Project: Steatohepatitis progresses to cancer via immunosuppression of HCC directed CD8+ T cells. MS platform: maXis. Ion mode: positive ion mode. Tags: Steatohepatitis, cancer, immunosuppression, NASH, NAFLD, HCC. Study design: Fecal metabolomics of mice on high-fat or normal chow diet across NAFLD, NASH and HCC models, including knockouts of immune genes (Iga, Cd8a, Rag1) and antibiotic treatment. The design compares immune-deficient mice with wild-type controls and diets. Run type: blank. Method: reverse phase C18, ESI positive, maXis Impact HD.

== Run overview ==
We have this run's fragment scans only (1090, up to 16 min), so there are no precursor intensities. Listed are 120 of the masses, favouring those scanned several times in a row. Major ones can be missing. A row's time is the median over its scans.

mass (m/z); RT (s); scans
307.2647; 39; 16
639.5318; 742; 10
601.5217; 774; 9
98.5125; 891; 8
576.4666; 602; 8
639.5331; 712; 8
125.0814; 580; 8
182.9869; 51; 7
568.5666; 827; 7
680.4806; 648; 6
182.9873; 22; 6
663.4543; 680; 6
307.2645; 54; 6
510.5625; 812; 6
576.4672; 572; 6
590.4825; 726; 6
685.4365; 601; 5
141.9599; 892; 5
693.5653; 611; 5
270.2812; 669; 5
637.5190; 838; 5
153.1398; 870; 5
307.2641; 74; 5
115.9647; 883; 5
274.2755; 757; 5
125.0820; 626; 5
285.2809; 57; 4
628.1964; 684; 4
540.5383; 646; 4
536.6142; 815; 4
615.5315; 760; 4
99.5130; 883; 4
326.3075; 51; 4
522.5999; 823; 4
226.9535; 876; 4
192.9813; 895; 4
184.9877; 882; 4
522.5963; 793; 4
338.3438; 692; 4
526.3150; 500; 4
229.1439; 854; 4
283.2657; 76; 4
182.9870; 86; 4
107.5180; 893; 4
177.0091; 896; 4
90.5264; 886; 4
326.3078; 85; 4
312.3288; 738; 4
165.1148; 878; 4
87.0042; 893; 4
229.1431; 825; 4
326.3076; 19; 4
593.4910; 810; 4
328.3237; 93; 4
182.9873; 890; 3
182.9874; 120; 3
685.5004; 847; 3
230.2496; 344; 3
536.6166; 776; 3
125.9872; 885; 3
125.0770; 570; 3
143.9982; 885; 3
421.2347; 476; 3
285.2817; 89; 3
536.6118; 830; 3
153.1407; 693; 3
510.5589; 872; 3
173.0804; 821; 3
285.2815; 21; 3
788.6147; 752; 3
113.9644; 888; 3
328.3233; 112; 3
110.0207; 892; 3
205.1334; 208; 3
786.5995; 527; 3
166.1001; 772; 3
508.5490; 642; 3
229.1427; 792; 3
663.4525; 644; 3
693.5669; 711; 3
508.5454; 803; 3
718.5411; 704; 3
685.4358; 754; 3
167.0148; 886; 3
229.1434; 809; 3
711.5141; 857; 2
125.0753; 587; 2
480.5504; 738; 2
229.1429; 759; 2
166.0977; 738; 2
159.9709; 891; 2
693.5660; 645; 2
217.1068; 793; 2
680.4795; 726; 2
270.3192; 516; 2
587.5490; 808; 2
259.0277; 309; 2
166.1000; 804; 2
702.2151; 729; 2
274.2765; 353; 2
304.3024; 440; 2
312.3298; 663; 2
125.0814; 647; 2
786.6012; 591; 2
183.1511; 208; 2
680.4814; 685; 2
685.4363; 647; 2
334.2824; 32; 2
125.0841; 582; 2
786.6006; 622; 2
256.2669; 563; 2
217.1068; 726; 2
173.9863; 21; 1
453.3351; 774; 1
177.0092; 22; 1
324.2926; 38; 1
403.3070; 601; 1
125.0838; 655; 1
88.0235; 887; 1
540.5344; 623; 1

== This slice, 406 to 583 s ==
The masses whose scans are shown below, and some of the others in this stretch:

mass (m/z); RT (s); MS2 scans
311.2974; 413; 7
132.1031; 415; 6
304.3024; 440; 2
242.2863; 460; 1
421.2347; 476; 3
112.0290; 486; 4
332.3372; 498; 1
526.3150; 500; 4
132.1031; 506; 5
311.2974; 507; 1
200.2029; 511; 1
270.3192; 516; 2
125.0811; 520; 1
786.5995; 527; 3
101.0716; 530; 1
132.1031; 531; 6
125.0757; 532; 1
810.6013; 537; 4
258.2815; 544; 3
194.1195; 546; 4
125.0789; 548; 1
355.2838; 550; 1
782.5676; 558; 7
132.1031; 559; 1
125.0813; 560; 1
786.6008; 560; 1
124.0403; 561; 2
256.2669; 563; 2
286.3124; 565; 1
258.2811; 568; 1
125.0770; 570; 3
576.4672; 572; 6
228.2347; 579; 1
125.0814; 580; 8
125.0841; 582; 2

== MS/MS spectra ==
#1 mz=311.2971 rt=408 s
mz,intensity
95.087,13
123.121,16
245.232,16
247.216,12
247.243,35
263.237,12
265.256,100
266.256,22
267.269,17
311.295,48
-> Tentative composition C20H39O2+. Much of the strong signal is not assigned to this ion.

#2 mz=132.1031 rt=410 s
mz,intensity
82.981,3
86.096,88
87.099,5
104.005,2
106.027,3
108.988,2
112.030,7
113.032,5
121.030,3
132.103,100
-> Tentatively Leucine, CC(C)CC(N)C(=O)O or a related isomer (C6H13NO2, [M+H]+). This scan alone may not settle the call. Estimated probability 0.57.
Peaks:
- 86.096 C5H12N+
- 132.103 C6H14NO2+ (precursor)

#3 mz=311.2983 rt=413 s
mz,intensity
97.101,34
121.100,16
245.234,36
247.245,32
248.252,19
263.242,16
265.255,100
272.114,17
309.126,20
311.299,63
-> Precursor loses C2H6O to 265.255. Small ions: 97.101 C7H13+.

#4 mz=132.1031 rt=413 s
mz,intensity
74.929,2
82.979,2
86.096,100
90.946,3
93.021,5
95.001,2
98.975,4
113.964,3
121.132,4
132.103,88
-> Tentatively Leucine, CC(C)CC(N)C(=O)O or a related isomer (C6H13NO2, [M+H]+). Estimated probability 0.60. Class: Carboxylic acids and derivatives.
Peaks:
- 86.096 C5H12N+
- 132.103 C6H14NO2+ (precursor)

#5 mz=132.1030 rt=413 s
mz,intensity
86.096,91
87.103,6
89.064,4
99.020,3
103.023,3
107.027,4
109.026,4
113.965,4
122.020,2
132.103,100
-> Tentatively Leucine, CC(C)CC(N)C(=O)O or a related isomer (C6H13NO2, [M+H]+). Estimated probability 0.61.
Peaks:
- 86.096 C5H12N+
- 132.103 C6H14NO2+ (precursor)

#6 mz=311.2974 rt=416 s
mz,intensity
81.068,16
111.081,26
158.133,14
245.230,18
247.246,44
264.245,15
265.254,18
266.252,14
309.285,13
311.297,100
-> Tentative composition C20H39O2+. This scan alone may not settle the call.

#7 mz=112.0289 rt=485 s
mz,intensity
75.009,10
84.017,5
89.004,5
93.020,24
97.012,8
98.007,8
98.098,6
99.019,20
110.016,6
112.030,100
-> Not annotated.

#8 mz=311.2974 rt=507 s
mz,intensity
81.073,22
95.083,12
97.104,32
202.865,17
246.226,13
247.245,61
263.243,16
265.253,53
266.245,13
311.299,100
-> Precursor loses C2H6O to 265.253.

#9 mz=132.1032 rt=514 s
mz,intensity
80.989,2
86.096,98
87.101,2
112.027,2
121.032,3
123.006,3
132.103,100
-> C6H14NO2+; most likely C6H13NO2 as [M+H]+. No structure assigned. Estimated probability 0.78. Class: Carboxylic acids and derivatives.
Peaks:
- 86.096 C5H12N+
- 132.103 C6H14NO2+ (precursor)
Chance of each structure for C6H13NO2 [M+H]+:
- Leucine, CC(C)CC(N)C(=O)O (0.22)
- none of these (0.78)

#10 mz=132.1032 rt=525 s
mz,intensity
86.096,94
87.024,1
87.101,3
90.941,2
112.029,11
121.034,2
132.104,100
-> Formula candidates: C6H14NO2+ 0.22. Small ions: 86.096 C5H12N+.

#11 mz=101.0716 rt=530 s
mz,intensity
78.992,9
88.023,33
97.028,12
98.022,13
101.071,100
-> Tentative composition C4H9N2O+.

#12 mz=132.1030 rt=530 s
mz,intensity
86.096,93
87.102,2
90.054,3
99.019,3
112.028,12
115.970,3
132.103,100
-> Tentatively Leucine, CC(C)CC(N)C(=O)O or a related isomer (C6H13NO2, [M+H]+). Estimated probability 0.59.
Peaks:
- 86.096 C5H12N+
- 132.103 C6H14NO2+ (precursor)

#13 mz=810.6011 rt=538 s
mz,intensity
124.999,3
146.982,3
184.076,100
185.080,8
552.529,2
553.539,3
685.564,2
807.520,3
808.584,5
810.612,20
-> C46H85NO8P+; most likely C46H84NO8P as [M+H]+. No structure assigned. Estimated probability 0.92. Class: Glycerophospholipids.
Peaks:
- 184.076 C12H10NO+

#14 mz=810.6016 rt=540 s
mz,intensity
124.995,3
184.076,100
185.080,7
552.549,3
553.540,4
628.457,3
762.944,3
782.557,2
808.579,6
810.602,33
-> C46H85NO8P+; most likely C46H84NO8P as [M+H]+. No structure assigned. Estimated probability 0.92. Class: Glycerophospholipids.
Peaks:
- 184.076 C12H10NO+
- 810.602 C46H85NO8P+ (precursor)

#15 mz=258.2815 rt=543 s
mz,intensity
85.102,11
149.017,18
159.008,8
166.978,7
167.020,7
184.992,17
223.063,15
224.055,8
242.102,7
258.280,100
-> Tentative composition C16H36NO+. This scan alone may not settle the call.

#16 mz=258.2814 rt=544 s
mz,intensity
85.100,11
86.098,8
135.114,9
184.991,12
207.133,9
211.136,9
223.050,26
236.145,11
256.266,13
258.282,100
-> Not annotated.

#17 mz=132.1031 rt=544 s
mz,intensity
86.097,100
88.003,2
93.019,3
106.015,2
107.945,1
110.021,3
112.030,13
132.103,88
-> C6H14NO2+; most likely C6H13NO2 as [M+H]+. No structure assigned. Estimated probability 0.82.
Peaks:
- 86.097 C5H12N+
- 132.103 C6H14NO2+ (precursor)
Chance of each structure for C6H13NO2 [M+H]+:
- Isoleucine, CCC(C)C(N)C(=O)O (0.15)
- Leucine, CC(C)CC(N)C(=O)O (0.04)
- none of these (0.81)

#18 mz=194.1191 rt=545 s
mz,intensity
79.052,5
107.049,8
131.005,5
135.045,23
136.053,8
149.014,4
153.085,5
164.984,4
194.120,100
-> Formula candidates: C11H16NO2+ 0.29. Precursor loses C3H9N to 135.045.

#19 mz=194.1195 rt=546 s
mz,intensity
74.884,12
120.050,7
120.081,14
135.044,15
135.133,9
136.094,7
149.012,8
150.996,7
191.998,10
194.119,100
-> Tentative composition C11H16NO2+. This scan alone may not settle the call.

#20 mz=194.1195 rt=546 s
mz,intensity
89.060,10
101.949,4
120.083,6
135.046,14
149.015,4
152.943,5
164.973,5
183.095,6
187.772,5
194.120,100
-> Precursor loses C3H9N to 135.046. Small ions: 89.060 C4H9O2+.

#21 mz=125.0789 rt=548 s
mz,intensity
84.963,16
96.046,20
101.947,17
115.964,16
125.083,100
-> Likely inorganic or metal-containing ion. This scan alone may not settle the call. Estimated probability 0.73.

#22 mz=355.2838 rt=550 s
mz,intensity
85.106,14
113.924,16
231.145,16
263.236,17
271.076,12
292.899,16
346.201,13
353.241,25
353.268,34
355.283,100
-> Composition C21H39O4+; not identified further. This scan alone may not settle the call. Much of the strong signal is not assigned to this ion.

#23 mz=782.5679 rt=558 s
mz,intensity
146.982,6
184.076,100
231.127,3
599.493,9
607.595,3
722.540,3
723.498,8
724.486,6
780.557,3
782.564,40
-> A weak lead: PC 36:4, C44H80NO8P, [M+H]+. Estimated probability 0.57.
Peaks:
- 184.076 C12H10NO+
- 723.498 C41H72O8P+
- 724.486 C40H71NO8P+
- 782.564 C44H81NO8P+ (precursor)

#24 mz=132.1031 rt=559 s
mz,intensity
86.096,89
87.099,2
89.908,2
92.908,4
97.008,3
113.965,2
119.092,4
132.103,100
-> C6H14NO2+; most likely C6H13NO2 as [M+H]+. No structure assigned. Estimated probability 0.89. Class: Carboxylic acids and derivatives. This scan alone may not settle the call.
Peaks:
- 86.096 C5H12N+
- 132.103 C6H14NO2+ (precursor)
Chance of each structure for C6H13NO2 [M+H]+:
- Leucine, CC(C)CC(N)C(=O)O (0.39)
- Isoleucine, CCC(C)C(N)C(=O)O (0.06)
- none of these (0.55)

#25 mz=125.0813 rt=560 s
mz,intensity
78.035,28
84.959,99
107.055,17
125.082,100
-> Composition C5H9N4+; not identified further. This scan alone may not settle the call.

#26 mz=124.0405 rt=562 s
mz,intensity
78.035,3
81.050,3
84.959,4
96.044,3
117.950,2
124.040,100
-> Composition C6H6NO2+; not identified further. This scan alone may not settle the call.

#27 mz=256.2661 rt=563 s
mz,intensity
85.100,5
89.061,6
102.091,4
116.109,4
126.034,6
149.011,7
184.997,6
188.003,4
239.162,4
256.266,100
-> Tentative composition C16H34NO+. This scan alone may not settle the call.

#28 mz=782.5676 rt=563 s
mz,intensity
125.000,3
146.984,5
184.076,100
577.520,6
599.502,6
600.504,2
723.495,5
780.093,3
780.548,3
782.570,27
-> A weak lead: PC 36:4, C44H80NO8P, [M+H]+. Estimated probability 0.57.
Peaks:
- 146.984 C4H4O4P+
- 184.076 C12H10NO+
- 577.520 C37H69O4+
- 599.502 C39H67O4+
- 723.495 C41H72O8P+
- 782.570 C44H81NO8P+ (precursor)

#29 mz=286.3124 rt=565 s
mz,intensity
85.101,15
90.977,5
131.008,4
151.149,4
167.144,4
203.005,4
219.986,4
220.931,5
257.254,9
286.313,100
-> Tentative composition C18H40NO+. This scan alone may not settle the call.

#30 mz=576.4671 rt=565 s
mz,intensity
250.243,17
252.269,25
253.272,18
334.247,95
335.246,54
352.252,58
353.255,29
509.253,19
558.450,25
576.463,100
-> Tentative composition C32H66NO5S+.

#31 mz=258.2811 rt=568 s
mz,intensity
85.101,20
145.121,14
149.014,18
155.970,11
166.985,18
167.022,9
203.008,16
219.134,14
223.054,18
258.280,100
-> Tentative composition C16H36NO+. This scan alone may not settle the call.

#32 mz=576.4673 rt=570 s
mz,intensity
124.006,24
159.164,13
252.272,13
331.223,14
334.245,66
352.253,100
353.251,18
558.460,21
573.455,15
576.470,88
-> Tentatively Sulfobacin B, CC(C)CCCCCCCCCCCC(=O)NC(CS(=O)(=O)O)C(O)CCCCCCCCCCCC(C)C or a related isomer (C32H65NO5S, [M+H]+). Estimated probability 0.54. Class: Fatty Acyls.
Peaks:
- 124.006 C2H6NO3S+
- 352.253 C17H38NO4S+
- 558.460 C32H64NO4S+
- 576.470 C32H66NO5S+ (precursor)

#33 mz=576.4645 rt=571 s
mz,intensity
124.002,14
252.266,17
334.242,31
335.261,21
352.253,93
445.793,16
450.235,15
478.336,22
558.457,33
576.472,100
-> Tentatively Sulfobacin B, CC(C)CCCCCCCCCCCC(=O)NC(CS(=O)(=O)O)C(O)CCCCCCCCCCCC(C)C or a related isomer (C32H65NO5S, [M+H]+). Estimated probability 0.51. Class: Fatty Acyls.
Peaks:
- 252.266 C17H34N+
- 334.242 C17H36NO3S+
- 335.261 C18H39O3S+
- 352.253 C17H38NO4S+
- 558.457 C32H64NO4S+
- 576.472 C32H66NO5S+ (precursor)

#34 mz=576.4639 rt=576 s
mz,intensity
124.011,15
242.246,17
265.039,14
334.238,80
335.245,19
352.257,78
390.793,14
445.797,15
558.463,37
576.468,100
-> Tentatively Sulfobacin B, CC(C)CCCCCCCCCCCC(=O)NC(CS(=O)(=O)O)C(O)CCCCCCCCCCCC(C)C or a related isomer (C32H65NO5S, [M+H]+). Much of the strong signal is not assigned to this ion.

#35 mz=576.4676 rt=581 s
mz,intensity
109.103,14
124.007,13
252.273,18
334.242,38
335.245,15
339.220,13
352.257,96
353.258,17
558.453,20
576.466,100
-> Tentative composition C32H66NO5S+.

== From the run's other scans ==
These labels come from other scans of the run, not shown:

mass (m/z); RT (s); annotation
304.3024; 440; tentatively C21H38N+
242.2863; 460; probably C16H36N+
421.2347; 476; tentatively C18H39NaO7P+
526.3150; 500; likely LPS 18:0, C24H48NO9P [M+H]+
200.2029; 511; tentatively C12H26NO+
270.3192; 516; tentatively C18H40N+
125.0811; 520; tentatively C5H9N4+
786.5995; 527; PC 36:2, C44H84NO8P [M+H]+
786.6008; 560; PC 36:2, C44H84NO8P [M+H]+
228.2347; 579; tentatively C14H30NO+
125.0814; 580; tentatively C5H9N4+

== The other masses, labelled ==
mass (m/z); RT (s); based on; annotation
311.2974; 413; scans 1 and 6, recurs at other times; tentatively C20H39O2+ (the spectrum may be mixed) (perhaps background, or a peak's tail)
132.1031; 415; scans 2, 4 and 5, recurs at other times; tentatively Leucine or an isomer, C6H13NO2 [M+H]+ (perhaps background, or a peak's tail)
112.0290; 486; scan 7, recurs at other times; not assigned (perhaps background, or a peak's tail)
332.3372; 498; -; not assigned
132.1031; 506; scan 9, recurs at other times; probably C6H13NO2 [M+H]+ (perhaps background, or a peak's tail)
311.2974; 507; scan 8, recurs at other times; not assigned (perhaps background, or a peak's tail)
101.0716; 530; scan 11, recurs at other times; tentatively C4H9N2O+ (perhaps background, or a peak's tail)
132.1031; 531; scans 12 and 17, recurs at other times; tentatively Leucine or an isomer, C6H13NO2 [M+H]+ (perhaps background, or a peak's tail)
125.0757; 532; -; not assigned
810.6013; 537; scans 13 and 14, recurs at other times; probably C46H84NO8P [M+H]+ (perhaps background, or a peak's tail)
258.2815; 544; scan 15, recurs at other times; tentatively C16H36NO+ (perhaps background, or a peak's tail)
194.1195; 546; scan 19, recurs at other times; tentatively C11H16NO2+ (perhaps background, or a peak's tail)
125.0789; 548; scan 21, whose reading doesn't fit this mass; not assigned
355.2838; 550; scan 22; probably C21H39O4+ (the spectrum may be mixed)
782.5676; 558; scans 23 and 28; tentatively PC 36:4, C44H80NO8P [M+H]+
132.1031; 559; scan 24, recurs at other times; probably C6H13NO2 [M+H]+ (perhaps background, or a peak's tail)
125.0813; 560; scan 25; probably C5H9N4+
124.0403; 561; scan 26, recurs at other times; probably C6H6NO2+ (perhaps background, or a peak's tail)
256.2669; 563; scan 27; tentatively C16H34NO+
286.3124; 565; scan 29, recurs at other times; tentatively C18H40NO+ (perhaps background, or a peak's tail)
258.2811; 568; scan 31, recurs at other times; tentatively C16H36NO+ (perhaps background, or a peak's tail)
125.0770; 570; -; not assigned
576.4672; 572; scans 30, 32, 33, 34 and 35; tentatively Sulfobacin B or an isomer, C32H65NO5S [M+H]+
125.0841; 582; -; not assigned